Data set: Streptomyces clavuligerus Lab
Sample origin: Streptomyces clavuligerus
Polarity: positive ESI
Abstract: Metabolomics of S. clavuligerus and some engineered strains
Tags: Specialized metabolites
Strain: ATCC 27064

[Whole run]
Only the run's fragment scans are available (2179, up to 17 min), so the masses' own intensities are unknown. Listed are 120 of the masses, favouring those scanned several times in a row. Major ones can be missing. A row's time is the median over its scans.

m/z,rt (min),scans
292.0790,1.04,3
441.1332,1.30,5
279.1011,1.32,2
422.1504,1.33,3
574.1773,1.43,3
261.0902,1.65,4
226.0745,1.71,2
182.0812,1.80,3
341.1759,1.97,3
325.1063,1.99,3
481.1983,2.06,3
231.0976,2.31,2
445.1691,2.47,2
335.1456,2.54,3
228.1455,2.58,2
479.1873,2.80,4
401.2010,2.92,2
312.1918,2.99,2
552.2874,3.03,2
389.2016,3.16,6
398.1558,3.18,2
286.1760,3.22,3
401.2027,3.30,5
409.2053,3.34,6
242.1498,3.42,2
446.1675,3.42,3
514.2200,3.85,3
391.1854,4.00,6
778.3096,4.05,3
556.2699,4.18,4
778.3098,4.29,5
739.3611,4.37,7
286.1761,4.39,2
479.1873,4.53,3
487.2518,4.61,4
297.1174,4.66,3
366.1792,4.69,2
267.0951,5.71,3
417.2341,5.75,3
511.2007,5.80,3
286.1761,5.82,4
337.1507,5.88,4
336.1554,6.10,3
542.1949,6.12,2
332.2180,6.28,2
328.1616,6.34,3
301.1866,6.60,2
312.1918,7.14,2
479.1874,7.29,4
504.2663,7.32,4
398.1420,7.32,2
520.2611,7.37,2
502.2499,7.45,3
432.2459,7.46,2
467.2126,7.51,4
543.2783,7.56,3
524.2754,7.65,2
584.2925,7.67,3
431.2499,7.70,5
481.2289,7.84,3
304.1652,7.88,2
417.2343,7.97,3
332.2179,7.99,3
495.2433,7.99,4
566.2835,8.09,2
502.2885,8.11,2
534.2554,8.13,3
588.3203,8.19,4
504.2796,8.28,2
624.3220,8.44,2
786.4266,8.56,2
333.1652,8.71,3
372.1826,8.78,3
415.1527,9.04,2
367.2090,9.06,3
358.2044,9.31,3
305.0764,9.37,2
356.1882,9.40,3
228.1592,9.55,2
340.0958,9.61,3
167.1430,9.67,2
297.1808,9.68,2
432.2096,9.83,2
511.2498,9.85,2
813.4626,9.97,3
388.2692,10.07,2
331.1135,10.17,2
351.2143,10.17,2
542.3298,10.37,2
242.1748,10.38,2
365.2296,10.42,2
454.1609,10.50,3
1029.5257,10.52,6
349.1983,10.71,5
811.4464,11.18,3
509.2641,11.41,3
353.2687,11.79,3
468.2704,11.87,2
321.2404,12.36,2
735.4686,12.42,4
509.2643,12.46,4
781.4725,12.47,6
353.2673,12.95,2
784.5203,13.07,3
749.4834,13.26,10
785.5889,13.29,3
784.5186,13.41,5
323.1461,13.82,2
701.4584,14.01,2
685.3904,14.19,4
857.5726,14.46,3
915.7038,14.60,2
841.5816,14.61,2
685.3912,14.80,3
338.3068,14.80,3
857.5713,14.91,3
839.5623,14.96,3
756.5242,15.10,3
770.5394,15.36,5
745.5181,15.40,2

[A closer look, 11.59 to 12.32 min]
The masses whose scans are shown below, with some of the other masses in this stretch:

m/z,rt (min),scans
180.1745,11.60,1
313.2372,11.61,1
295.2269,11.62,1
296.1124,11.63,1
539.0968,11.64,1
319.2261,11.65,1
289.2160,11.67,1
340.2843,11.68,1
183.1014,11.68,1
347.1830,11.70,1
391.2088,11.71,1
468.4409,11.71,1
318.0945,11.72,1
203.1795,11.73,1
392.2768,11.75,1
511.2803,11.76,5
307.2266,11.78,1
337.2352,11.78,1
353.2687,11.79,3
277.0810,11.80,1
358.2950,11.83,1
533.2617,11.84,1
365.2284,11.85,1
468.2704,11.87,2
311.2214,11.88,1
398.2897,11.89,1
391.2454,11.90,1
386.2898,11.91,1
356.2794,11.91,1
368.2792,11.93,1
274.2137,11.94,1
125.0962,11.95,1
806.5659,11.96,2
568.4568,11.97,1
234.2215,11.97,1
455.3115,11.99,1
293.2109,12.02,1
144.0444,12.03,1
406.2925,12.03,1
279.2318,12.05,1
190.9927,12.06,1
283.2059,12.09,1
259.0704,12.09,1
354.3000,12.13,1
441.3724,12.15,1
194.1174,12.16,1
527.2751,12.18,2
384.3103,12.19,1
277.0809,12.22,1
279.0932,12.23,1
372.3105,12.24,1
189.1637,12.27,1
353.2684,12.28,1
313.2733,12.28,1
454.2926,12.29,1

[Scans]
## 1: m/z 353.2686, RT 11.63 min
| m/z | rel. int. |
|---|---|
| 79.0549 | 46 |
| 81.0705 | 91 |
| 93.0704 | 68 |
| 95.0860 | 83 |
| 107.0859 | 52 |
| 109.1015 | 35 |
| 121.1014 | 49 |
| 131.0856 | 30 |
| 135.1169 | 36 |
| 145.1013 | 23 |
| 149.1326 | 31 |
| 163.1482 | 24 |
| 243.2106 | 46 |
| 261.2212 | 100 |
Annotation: [M+H]+ of MG 18:3, C21H36O4.
Peaks: 79.0549: C6H7+; 81.0705: C6H9+; 93.0704: C7H9+; 95.0860: C7H11+; 107.0859: C8H11+; 109.1015: C8H13+; 121.1014: C9H13+; 131.0856: C10H11+; 135.1169: C10H15+; 145.1013: C11H13+; 149.1326: C11H17+; 163.1482: C12H19+; 243.2106: C18H27+; 261.2212: C18H29O+ (C3H8O3 lost)

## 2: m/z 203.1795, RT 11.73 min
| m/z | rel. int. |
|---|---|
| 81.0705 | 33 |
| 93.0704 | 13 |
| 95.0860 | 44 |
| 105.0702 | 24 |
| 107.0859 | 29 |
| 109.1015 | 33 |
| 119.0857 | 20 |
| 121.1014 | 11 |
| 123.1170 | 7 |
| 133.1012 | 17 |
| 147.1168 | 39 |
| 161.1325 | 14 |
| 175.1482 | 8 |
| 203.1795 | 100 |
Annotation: The ion is C15H23+.
Peaks: 81.0705: C6H9+; 93.0704: C7H9+; 95.0860: C7H11+; 105.0702: C8H9+ (C7H14 lost); 107.0859: C8H11+ (C7H12 lost); 109.1015: C8H13+ (C7H10 lost); 119.0857: C9H11+ (C6H12 lost); 121.1014: C9H13+ (C6H10 lost); 123.1170: C9H15+ (C6H8 lost); 133.1012: C10H13+ (C5H10 lost); 147.1168: C11H15+ (C4H8 lost); 161.1325: C12H17+ (C3H6 lost); 175.1482: C13H19+ (C2H4 lost); 203.1795: C15H23+ (precursor)

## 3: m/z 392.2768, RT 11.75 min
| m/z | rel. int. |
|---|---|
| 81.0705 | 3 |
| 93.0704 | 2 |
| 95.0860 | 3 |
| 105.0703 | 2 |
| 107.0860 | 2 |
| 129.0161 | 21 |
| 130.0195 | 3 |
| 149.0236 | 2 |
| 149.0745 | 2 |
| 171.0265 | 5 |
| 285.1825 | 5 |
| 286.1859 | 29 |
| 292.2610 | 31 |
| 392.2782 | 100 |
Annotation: Tentative composition C21H39NNaO4+.
Peaks: 81.0705: C6H9+; 93.0704: C7H9+; 95.0860: C7H11+; 105.0703: C8H9+; 107.0860: C8H11+; 129.0161: C3H6NaO4+; 292.2610: C17H35NNaO+; 392.2782: C21H39NNaO4+ (precursor)

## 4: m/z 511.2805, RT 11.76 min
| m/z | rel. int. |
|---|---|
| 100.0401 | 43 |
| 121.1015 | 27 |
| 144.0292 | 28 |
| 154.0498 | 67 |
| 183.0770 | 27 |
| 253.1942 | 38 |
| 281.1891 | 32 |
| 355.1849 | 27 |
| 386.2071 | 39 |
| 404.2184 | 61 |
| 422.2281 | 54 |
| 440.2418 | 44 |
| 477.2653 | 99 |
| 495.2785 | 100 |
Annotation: The ion is C29H39N2O6+. This scan alone may not settle the call.

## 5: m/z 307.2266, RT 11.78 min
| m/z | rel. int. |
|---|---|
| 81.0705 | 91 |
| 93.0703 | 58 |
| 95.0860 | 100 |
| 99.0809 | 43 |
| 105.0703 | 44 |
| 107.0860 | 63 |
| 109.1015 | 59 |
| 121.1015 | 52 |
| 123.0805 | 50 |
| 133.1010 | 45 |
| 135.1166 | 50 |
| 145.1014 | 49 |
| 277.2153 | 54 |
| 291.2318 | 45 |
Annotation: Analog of FA 18:4; mass difference +30.0106, +CH2O. That gives C19H30O3 ([M+H]+). The formula is firmer than the structure.
Peaks: 81.0705: C6H9+; 93.0703: C7H9+; 95.0860: C7H11+; 99.0809: C6H11O+; 105.0703: C8H9+; 107.0860: C8H11+; 109.1015: C8H13+; 121.1015: C9H13+; 123.0805: C8H11O+; 133.1010: C10H13+; 135.1166: C10H15+; 145.1014: C11H13+

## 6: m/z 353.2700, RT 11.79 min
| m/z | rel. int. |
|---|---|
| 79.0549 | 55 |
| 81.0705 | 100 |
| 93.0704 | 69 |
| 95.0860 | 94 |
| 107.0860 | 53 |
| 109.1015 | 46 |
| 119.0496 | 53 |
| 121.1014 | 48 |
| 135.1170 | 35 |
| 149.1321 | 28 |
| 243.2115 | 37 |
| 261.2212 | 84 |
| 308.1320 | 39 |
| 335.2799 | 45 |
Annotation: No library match. Ranked ion formulas (unconfirmed): C22H33N4+, score 0.12. By mass alone: 135.1170 C10H15+, 121.1014 C9H13+, 109.1015 C8H13+, 107.0860 C8H11+, 95.0860 C7H11+, 93.0704 C7H9+, 81.0705 C6H9+, 79.0549 C6H7+.

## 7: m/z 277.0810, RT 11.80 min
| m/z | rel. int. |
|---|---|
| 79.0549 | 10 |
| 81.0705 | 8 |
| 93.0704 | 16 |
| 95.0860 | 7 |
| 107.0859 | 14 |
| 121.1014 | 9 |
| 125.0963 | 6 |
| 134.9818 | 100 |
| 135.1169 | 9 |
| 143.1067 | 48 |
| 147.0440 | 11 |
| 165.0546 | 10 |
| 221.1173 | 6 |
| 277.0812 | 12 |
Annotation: Ion C9H19NaO6P+, likely [M+Na]+ of C9H19O6P; structure open.
Peaks: 79.0549: C6H7+; 81.0705: C6H9+; 93.0704: C7H9+; 95.0860: C7H11+; 107.0859: C8H11+; 121.1014: C9H13+; 125.0963: C8H13O+; 134.9818: CH5NaO4P+; 143.1067: C8H15O2+; 147.0440: C9H7O2+; 165.0546: C9H9O3+; 277.0812: C9H19NaO6P+ (precursor)

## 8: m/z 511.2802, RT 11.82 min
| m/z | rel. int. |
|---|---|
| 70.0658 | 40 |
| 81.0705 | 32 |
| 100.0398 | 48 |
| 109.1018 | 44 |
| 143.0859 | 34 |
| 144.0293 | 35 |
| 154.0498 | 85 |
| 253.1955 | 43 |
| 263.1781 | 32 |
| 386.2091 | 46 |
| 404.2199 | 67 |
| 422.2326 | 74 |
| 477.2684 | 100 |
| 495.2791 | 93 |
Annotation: Ion C29H39N2O6+, likely [M+H]+ of C29H38N2O6; structure open.
Peaks: 70.0658: C4H8N+; 81.0705: C6H9+; 100.0398: C4H6NO2+; 109.1018: C8H13+; 143.0859: C11H11+; 144.0293: C5H6NO4+; 154.0498: C7H8NO3+; 253.1955: C19H25+; 386.2091: C23H30O5+•; 404.2199: C23H32O6+•; 422.2326: C26H32NO4+ (C3H7NO2 lost)

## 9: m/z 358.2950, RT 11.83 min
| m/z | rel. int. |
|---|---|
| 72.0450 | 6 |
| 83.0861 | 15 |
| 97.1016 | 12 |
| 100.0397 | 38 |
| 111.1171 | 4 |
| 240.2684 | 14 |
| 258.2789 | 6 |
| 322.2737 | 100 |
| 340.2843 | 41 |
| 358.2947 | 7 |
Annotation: The ion is C20H40NO4+. Likely class: Fatty Acyls.
Peaks: 72.0450: C3H6NO+; 83.0861: C6H11+; 97.1016: C7H13+; 100.0397: C4H6NO2+; 111.1171: C8H15+; 240.2684: C16H34N+; 258.2789: C16H36NO+; 322.2737: C20H36NO2+ (2 H2O lost); 340.2843: C20H38NO3+ (H2O lost); 358.2947: C20H40NO4+ (precursor)

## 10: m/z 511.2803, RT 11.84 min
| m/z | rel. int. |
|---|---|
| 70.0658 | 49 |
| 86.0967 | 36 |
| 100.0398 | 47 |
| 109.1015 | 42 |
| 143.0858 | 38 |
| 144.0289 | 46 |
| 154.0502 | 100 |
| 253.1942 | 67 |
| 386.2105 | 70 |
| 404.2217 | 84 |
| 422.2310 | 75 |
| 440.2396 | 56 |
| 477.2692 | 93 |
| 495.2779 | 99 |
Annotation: Ion C29H39N2O6+, likely [M+H]+ of C29H38N2O6; structure open.
Peaks: 70.0658: C4H8N+; 86.0967: C5H12N+; 100.0398: C4H6NO2+; 109.1015: C8H13+; 143.0858: C11H11+; 144.0289: C5H6NO4+; 154.0502: C7H8NO3+; 386.2105: C23H30O5+•; 404.2217: C26H30NO3+

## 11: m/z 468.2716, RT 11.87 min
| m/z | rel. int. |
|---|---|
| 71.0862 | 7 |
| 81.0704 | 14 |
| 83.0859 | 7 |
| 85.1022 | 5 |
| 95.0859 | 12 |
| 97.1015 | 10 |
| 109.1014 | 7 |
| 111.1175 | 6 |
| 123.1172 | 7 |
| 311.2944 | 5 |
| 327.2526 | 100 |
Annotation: Tentative composition C21H43NO8P+. Likely class: Glycerophospholipids.
Peaks: 71.0862: C5H11+; 81.0704: C6H9+; 83.0859: C6H11+; 85.1022: C6H13+; 95.0859: C7H11+; 97.1015: C7H13+; 109.1014: C8H13+; 111.1175: C8H15+; 123.1172: C9H15+; 311.2944: C20H39O2+; 327.2526: C19H35O4+

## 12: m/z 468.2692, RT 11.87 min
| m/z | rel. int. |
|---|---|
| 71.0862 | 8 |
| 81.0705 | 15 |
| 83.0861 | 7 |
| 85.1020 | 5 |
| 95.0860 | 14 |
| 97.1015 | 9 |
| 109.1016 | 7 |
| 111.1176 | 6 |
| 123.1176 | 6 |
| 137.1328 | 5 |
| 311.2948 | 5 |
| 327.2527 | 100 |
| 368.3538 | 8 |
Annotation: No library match. No confident formula. By mass alone: 123.1176 C9H15+, 109.1016 C8H13+, 97.1015 C7H13+, 95.0860 C7H11+, 83.0861 C6H11+, 81.0705 C6H9+, 71.0862 C5H11+.

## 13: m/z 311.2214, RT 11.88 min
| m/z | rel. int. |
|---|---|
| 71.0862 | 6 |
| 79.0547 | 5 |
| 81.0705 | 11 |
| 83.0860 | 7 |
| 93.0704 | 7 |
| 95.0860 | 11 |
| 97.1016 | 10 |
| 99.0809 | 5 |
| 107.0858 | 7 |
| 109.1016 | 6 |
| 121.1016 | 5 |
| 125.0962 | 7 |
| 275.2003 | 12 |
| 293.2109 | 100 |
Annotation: The ion is C18H31O4+.
Peaks: 71.0862: C5H11+; 79.0547: C6H7+; 81.0705: C6H9+; 83.0860: C6H11+; 93.0704: C7H9+; 95.0860: C7H11+; 97.1016: C7H13+; 99.0809: C6H11O+; 107.0858: C8H11+; 109.1016: C8H13+; 121.1016: C9H13+; 125.0962: C8H13O+; 275.2003: C18H27O2+ (2 H2O lost); 293.2109: C18H29O3+ (H2O lost)

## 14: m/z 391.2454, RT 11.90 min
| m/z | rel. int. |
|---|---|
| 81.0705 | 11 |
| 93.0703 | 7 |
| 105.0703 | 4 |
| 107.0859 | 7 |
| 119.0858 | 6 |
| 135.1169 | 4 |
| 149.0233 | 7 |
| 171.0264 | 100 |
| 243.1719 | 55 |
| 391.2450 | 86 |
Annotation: Tentative composition C21H36NaO5+.
Peaks: 81.0705: C6H9+; 93.0703: C7H9+; 105.0703: C8H9+; 107.0859: C8H11+; 119.0858: C9H11+; 135.1169: C10H15+; 149.0233: C8H5O3+; 171.0264: C5H8NaO5+; 243.1719: C15H24NaO+; 391.2450: C21H36NaO5+ (precursor)

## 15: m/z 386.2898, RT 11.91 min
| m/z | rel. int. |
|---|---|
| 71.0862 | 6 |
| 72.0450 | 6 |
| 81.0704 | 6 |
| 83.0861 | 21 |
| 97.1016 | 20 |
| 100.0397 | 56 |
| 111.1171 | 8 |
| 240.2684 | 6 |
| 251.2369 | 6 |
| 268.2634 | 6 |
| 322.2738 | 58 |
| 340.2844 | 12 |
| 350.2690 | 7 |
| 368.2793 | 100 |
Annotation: Ion C21H40NO5+, likely [M+H]+ of C21H39NO5; structure open.
Peaks: 71.0862: C5H11+; 72.0450: C3H6NO+; 81.0704: C6H9+; 83.0861: C6H11+; 97.1016: C7H13+; 100.0397: C4H6NO2+; 111.1171: C8H15+; 240.2684: C16H34N+; 251.2369: C17H31O+; 268.2634: C17H34NO+; 322.2738: C20H36NO2+ (CH2O2 + H2O lost); 340.2844: C20H38NO3+ (CH2O2 lost); 350.2690: C21H36NO3+ (2 H2O lost); 368.2793: C21H38NO4+ (H2O lost)

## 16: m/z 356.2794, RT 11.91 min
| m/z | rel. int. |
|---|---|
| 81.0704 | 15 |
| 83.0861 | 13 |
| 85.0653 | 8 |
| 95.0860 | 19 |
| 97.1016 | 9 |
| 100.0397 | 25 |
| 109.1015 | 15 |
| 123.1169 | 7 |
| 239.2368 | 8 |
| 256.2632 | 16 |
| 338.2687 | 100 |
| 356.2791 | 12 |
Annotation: Ion C20H38NO4+, likely [M+H]+ of C20H37NO4; structure open.
Peaks: 81.0704: C6H9+; 83.0861: C6H11+; 85.0653: C5H9O+; 95.0860: C7H11+; 97.1016: C7H13+; 100.0397: C4H6NO2+; 109.1015: C8H13+; 123.1169: C9H15+; 239.2368: C16H31O+; 256.2632: C16H34NO+; 338.2687: C20H36NO3+ (H2O lost); 356.2791: C20H38NO4+ (precursor)

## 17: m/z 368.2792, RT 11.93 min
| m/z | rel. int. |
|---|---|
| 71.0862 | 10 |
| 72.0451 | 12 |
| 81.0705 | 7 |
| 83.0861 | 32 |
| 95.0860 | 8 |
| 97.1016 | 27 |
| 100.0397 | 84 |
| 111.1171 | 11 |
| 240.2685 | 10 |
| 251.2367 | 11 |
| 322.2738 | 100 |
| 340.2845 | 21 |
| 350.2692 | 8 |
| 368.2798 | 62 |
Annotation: Appears at about the same time as scan 15, and the two masses fit one molecule, C21H39NO5, as [M+H]+ there and [M+H-H2O]+ here. The ion is then C21H38NO4+.
Peaks: 71.0862: C5H11+; 72.0451: C3H6NO+; 81.0705: C6H9+; 83.0861: C6H11+; 95.0860: C7H11+; 97.1016: C7H13+; 100.0397: C4H6NO2+; 111.1171: C8H15+; 240.2685: C16H34N+; 251.2367: C17H31O+; 322.2738: C20H36NO2+ (CH2O2 lost); 340.2845: C20H38NO3+ (CO lost); 350.2692: C21H36NO3+ (H2O lost); 368.2798: C21H38NO4+ (precursor)

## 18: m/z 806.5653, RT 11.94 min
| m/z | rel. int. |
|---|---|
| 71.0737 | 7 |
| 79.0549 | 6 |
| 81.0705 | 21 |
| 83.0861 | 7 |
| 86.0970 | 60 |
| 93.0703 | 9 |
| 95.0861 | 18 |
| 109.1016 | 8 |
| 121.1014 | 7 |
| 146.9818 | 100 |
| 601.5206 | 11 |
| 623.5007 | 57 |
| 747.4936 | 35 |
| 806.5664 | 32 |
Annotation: Ion C44H82NNaO8P+, likely [M+Na]+ of C44H82NO8P; structure open. Likely class: Glycerophospholipids.
Peaks: 79.0549: C6H7+; 81.0705: C6H9+; 83.0861: C6H11+; 86.0970: C5H12N+; 93.0703: C7H9+; 95.0861: C7H11+; 109.1016: C8H13+; 121.1014: C9H13+; 146.9818: C2H5NaO4P+; 601.5206: C39H69O4+; 747.4936: C41H73NaO8P+ (C3H9N lost); 806.5664: C44H82NNaO8P+ (precursor)

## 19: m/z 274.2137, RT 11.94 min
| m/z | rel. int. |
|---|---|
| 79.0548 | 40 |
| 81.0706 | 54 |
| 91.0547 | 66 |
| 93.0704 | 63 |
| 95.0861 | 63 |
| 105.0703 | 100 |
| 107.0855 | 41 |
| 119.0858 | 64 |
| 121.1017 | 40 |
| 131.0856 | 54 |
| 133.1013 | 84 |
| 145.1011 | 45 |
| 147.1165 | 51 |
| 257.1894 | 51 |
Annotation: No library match. No confident formula. By mass alone: 121.1017 C9H13+, 107.0855 C8H11+, 95.0861 C7H11+, 93.0704 C7H9+, 81.0706 C6H9+, 79.0548 C6H7+.

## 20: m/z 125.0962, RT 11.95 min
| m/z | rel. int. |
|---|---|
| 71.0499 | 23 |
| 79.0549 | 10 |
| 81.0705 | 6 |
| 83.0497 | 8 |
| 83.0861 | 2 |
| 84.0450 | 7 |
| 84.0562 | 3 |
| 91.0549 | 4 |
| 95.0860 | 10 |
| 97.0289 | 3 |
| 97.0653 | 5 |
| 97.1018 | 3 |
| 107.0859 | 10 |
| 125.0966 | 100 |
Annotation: The ion is C8H13O+.
Peaks: 71.0499: C4H7O+ (C4H6 lost); 79.0549: C6H7+ (C2H6O lost); 81.0705: C6H9+ (C2H4O lost); 83.0497: C5H7O+ (C3H6 lost); 83.0861: C6H11+ (C2H2O lost); 91.0549: C7H7+; 95.0860: C7H11+ (CH2O lost); 97.0653: C6H9O+ (C2H4 lost); 97.1018: C7H13+ (CO lost); 107.0859: C8H11+ (H2O lost); 125.0966: C8H13O+ (precursor)

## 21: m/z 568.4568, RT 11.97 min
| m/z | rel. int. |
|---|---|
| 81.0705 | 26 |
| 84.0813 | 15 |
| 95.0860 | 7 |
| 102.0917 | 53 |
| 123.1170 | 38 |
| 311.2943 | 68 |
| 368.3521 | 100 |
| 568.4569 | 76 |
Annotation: The ion is C33H62NO6+. Likely class: Fatty Acyls.
Peaks: 81.0705: C6H9+; 84.0813: C5H10N+; 95.0860: C7H11+; 102.0917: C5H12NO+; 123.1170: C9H15+; 311.2943: C20H39O2+; 368.3521: C23H46NO2+; 568.4569: C33H62NO6+ (precursor)

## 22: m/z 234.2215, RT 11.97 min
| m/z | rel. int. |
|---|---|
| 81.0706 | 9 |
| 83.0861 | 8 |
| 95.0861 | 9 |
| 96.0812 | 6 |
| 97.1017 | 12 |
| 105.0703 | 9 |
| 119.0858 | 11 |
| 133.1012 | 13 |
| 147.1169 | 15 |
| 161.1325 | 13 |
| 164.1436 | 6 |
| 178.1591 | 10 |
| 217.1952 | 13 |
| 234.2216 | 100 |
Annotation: Ion C16H28N+, likely [M+H]+ of C16H27N; structure open.
Candidates for C16H27N [M+H]+, with the chance of each: CCCCCC=CCC=CCCCCCC#N (in silico): 19%; something else: 81%
Peaks: 81.0706: C6H9+; 83.0861: C6H11+; 95.0861: C7H11+; 96.0812: C6H10N+; 97.1017: C7H13+; 105.0703: C8H9+; 119.0858: C9H11+; 133.1012: C10H13+; 147.1169: C11H15+ (C5H13N lost); 161.1325: C12H17+ (C4H11N lost); 164.1436: C11H18N+ (C5H10 lost); 178.1591: C12H20N+ (C4H8 lost); 217.1952: C16H25+ (NH3 lost); 234.2216: C16H28N+ (precursor)

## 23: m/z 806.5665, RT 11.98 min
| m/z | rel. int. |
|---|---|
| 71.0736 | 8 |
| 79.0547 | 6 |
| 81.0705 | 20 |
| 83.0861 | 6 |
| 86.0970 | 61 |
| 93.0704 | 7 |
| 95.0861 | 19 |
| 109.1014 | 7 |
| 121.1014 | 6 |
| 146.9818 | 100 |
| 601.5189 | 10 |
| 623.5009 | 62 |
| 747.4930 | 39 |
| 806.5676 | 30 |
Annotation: Ion C44H82NNaO8P+, likely [M+Na]+ of C44H82NO8P; structure open. Likely class: Glycerophospholipids.
Peaks: 79.0547: C6H7+; 81.0705: C6H9+; 83.0861: C6H11+; 86.0970: C5H12N+; 93.0704: C7H9+; 95.0861: C7H11+; 109.1014: C8H13+; 121.1014: C9H13+; 146.9818: C2H5NaO4P+; 747.4930: C41H73NaO8P+ (C3H9N lost); 806.5676: C44H82NNaO8P+ (precursor)

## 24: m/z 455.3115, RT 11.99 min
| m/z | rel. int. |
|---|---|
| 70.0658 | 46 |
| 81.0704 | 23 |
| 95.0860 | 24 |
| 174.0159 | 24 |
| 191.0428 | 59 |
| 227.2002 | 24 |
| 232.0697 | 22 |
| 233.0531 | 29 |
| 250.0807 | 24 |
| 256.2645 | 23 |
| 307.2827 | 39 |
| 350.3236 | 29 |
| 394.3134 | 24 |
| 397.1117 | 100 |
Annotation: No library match. No confident formula. By mass alone: 95.0860 C7H11+, 81.0704 C6H9+.

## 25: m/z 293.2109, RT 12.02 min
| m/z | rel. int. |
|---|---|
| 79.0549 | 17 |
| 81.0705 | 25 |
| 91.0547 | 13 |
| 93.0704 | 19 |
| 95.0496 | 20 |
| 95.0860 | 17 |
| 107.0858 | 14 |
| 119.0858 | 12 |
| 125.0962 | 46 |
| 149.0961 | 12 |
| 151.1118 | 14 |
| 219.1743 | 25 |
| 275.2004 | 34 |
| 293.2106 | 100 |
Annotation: The ion is C18H29O3+. Likely class: Fatty Acyls.
Peaks: 79.0549: C6H7+; 81.0705: C6H9+; 91.0547: C7H7+; 93.0704: C7H9+; 95.0496: C6H7O+; 95.0860: C7H11+; 107.0858: C8H11+; 119.0858: C9H11+; 125.0962: C8H13O+; 149.0961: C10H13O+; 151.1118: C10H15O+; 219.1743: C15H23O+ (C3H6O2 lost); 275.2004: C18H27O2+ (H2O lost); 293.2106: C18H29O3+ (precursor)

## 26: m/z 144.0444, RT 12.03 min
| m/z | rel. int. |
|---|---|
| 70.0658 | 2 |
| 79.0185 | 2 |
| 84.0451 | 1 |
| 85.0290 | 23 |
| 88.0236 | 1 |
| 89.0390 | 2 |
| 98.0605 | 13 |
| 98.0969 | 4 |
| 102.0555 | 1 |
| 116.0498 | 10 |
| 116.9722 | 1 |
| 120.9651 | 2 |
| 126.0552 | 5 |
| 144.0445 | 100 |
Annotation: Tentative composition C9H6NO+. The call may need more than this one scan.

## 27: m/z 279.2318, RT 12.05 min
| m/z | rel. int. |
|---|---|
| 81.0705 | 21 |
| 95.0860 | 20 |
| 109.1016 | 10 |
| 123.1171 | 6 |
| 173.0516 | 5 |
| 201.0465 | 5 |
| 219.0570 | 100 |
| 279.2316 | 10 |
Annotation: The ion is C18H31O2+.

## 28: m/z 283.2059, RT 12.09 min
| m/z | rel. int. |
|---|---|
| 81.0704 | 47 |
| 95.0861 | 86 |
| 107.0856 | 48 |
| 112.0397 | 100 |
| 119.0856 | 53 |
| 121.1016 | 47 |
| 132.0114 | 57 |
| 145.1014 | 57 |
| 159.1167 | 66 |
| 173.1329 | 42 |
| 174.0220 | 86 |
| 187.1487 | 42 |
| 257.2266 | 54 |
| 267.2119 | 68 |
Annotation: The ion is C20H27O+.
Peaks: 81.0704: C6H9+; 95.0861: C7H11+; 107.0856: C8H11+; 119.0856: C9H11+; 121.1016: C9H13+; 145.1014: C11H13+; 159.1167: C12H15+; 173.1329: C13H17+; 187.1487: C14H19+ (C6H8O lost)

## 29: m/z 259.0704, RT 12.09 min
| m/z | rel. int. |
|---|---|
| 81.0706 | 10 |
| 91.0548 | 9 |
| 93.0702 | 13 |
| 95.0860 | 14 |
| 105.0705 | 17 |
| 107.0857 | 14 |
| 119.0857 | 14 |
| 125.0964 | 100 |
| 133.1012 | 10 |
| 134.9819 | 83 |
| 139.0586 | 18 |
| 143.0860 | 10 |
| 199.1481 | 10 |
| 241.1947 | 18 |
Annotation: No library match. No confident formula. By mass alone: 107.0857 C8H11+, 105.0705 C8H9+, 95.0860 C7H11+, 93.0702 C7H9+, 91.0548 C7H7+, 81.0706 C6H9+.

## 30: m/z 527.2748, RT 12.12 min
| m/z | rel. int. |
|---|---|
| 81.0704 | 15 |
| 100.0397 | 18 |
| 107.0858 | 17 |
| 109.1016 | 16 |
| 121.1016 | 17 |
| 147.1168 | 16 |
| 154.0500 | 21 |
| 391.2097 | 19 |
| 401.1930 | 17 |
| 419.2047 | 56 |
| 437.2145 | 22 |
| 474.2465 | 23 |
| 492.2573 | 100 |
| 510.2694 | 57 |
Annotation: Tentative composition C29H39N2O7+.

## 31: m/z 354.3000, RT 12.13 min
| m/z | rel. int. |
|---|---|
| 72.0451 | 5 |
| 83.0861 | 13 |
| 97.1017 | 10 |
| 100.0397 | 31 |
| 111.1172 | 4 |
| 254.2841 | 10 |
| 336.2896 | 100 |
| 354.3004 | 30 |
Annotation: Ion C21H40NO3+, likely [M+H]+ of C21H39NO3; structure open. Likely class: Fatty Acyls.
Candidates for C21H39NO3 [M+H]+, with the chance of each: CCCCCCCCC=CCCCCCCCNC(=O)CCC(=O)O (in silico): 20%; something else: 80%
Peaks: 72.0451: C3H6NO+; 83.0861: C6H11+; 97.1017: C7H13+; 100.0397: C4H6NO2+; 111.1172: C8H15+; 254.2841: C17H36N+; 336.2896: C21H38NO2+ (H2O lost); 354.3004: C21H40NO3+ (precursor)

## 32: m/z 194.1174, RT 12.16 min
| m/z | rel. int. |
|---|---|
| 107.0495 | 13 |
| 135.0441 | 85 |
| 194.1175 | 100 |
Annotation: Tentatively (4-carboxyphenyl)methyl-trimethylazanium, C[N+](C)(C)Cc1ccc(C(=O)O)cc1 or a related isomer (C11H16NO2, [M]+).
Candidates for C11H16NO2 [M]+, with the chance of each: (4-carboxyphenyl)methyl-trimethylazanium, C[N+](C)(C)Cc1ccc(C(=O)O)cc1: 34%; (3-carboxyphenyl)methyl-trimethylazanium, C[N+](C)(C)Cc1cccc(C(=O)O)c1: 6%; something else: 60%
Peaks: 107.0495: C7H7O+ (C4H9NO lost); 135.0441: C8H7O2+ (C3H9N lost); 194.1175: C11H16NO2+ (precursor)

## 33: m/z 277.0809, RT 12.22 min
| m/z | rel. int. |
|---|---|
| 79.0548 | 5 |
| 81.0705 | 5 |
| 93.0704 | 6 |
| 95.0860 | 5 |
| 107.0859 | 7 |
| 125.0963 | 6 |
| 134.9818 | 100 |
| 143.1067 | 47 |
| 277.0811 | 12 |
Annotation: Ion C9H19NaO6P+, likely [M+Na]+ of C9H19O6P; structure open.
Peaks: 79.0548: C6H7+; 81.0705: C6H9+; 93.0704: C7H9+; 95.0860: C7H11+; 107.0859: C8H11+; 125.0963: C8H13O+; 134.9818: CH5NaO4P+; 143.1067: C8H15O2+; 277.0811: C9H19NaO6P+ (precursor)

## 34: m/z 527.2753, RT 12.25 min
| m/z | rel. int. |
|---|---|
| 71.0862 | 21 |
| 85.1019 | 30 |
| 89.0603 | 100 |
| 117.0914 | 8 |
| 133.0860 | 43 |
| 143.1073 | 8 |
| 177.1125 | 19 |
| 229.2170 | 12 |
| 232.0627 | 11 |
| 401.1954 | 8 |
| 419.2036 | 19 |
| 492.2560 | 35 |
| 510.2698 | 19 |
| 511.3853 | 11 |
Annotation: Tentative composition C29H39N2O7+. This scan alone may not settle the call.
Peaks: 71.0862: C5H11+; 85.1019: C6H13+; 117.0914: C6H13O2+; 143.1073: C8H15O2+; 229.2170: C14H29O2+; 232.0627: C15H8N2O+•; 401.1954: C23H29O6+

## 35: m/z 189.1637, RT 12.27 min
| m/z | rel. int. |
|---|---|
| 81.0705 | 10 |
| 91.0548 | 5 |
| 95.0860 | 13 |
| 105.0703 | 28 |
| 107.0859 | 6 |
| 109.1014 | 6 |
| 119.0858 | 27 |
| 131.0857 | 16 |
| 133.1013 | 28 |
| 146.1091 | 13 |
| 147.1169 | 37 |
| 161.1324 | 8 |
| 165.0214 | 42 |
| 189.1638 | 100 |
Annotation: The ion is C14H21+. Possibly formed in the source.
Peaks: 81.0705: C6H9+; 91.0548: C7H7+ (C7H14 lost); 95.0860: C7H11+ (C7H10 lost); 105.0703: C8H9+ (C6H12 lost); 107.0859: C8H11+ (C6H10 lost); 109.1014: C8H13+ (C6H8 lost); 119.0858: C9H11+ (C5H10 lost); 131.0857: C10H11+ (C4H10 lost); 133.1013: C10H13+ (C4H8 lost); 146.1091: C11H14+•; 147.1169: C11H15+ (C3H6 lost); 161.1324: C12H17+ (C2H4 lost); 189.1638: C14H21+ (precursor)

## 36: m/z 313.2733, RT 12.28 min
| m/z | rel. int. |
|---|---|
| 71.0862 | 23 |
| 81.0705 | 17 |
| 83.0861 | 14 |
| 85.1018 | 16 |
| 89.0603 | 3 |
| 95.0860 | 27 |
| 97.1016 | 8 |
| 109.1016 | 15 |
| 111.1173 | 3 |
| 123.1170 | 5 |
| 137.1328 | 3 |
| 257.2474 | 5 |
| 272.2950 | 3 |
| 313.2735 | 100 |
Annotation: Probably MG 16:0, C19H38O4, as [M+H-H2O]+.
Peaks: 71.0862: C5H11+; 81.0705: C6H9+; 83.0861: C6H11+; 85.1018: C6H13+; 95.0860: C7H11+; 97.1016: C7H13+; 109.1016: C8H13+; 111.1173: C8H15+; 123.1170: C9H15+; 137.1328: C10H17+; 257.2474: C16H33O2+ (C3H4O lost); 313.2735: C19H37O3+ (precursor)

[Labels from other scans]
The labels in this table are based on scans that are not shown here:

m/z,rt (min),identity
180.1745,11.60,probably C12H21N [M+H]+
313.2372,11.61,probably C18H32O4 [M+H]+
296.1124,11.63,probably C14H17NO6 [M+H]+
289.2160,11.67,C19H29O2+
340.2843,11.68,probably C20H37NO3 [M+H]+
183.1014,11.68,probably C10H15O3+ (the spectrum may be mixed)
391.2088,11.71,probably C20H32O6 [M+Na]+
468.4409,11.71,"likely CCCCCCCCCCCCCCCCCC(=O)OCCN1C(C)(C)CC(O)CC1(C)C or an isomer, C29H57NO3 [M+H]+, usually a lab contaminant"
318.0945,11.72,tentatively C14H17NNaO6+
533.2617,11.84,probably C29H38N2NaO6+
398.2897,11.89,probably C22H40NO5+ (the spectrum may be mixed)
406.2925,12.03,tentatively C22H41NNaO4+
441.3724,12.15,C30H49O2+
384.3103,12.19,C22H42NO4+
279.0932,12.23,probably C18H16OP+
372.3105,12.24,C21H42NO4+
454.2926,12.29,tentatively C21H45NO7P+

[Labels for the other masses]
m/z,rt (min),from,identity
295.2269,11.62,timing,probably [M+H-H2O]+ of the molecule that gives 313.2372 (C18H32O4)
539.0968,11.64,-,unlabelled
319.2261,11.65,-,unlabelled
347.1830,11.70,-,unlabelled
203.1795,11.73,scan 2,C15H23+
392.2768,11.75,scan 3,tentatively C21H39NNaO4+
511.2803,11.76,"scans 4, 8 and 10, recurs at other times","probably C29H38N2O6 [M+H]+ (perhaps background, or a peak's tail)"
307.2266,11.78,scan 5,probably C19H30O3 [M+H]+
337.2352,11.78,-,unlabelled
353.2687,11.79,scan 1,"MG 18:3, C21H36O4 [M+H]+"
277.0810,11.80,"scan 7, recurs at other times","probably C9H19O6P [M+Na]+ (perhaps background, or a peak's tail)"
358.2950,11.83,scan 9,C20H40NO4+
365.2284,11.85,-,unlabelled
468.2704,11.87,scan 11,tentatively C21H43NO8P+
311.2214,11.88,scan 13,C18H31O4+
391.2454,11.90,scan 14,tentatively C21H36NaO5+
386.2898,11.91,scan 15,probably C21H39NO5 [M+H]+
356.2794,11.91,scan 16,probably C20H37NO4 [M+H]+
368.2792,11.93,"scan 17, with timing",probably [M+H-H2O]+ of the molecule that gives 386.2898 (C21H39NO5)
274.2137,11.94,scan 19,unlabelled
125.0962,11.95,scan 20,C8H13O+
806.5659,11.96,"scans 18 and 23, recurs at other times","probably C44H82NO8P [M+Na]+ (perhaps background, or a peak's tail)"
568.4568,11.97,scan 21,C33H62NO6+
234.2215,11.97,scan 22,probably C16H27N [M+H]+
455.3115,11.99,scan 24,unlabelled
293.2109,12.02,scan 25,C18H29O3+
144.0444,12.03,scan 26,tentatively C9H6NO+
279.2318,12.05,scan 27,probably C18H31O2+
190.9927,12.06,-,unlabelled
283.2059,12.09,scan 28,C20H27O+
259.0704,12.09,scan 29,unlabelled
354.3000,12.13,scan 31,probably C21H39NO3 [M+H]+
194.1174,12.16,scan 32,"tentatively (4-carboxyphenyl)methyl-trimethylazanium or an isomer, C11H16NO2 [M]+, usually a lab contaminant"
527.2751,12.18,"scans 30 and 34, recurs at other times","tentatively C29H39N2O7+ (perhaps background, or a peak's tail)"
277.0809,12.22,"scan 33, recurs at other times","probably C9H19O6P [M+Na]+ (perhaps background, or a peak's tail)"
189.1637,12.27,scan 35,C14H21+
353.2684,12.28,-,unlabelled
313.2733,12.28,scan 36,"likely MG 16:0, C19H38O4 [M+H-H2O]+"

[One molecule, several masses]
- At 11.61 min, 2 masses probably come from one molecule, C18H32O4: 313.2372 [M+H]+ and 295.2269 [M+H-H2O]+.
- At 11.91 min, 2 masses probably come from one molecule, C21H39NO5: 386.2898 [M+H]+ and 368.2792 [M+H-H2O]+.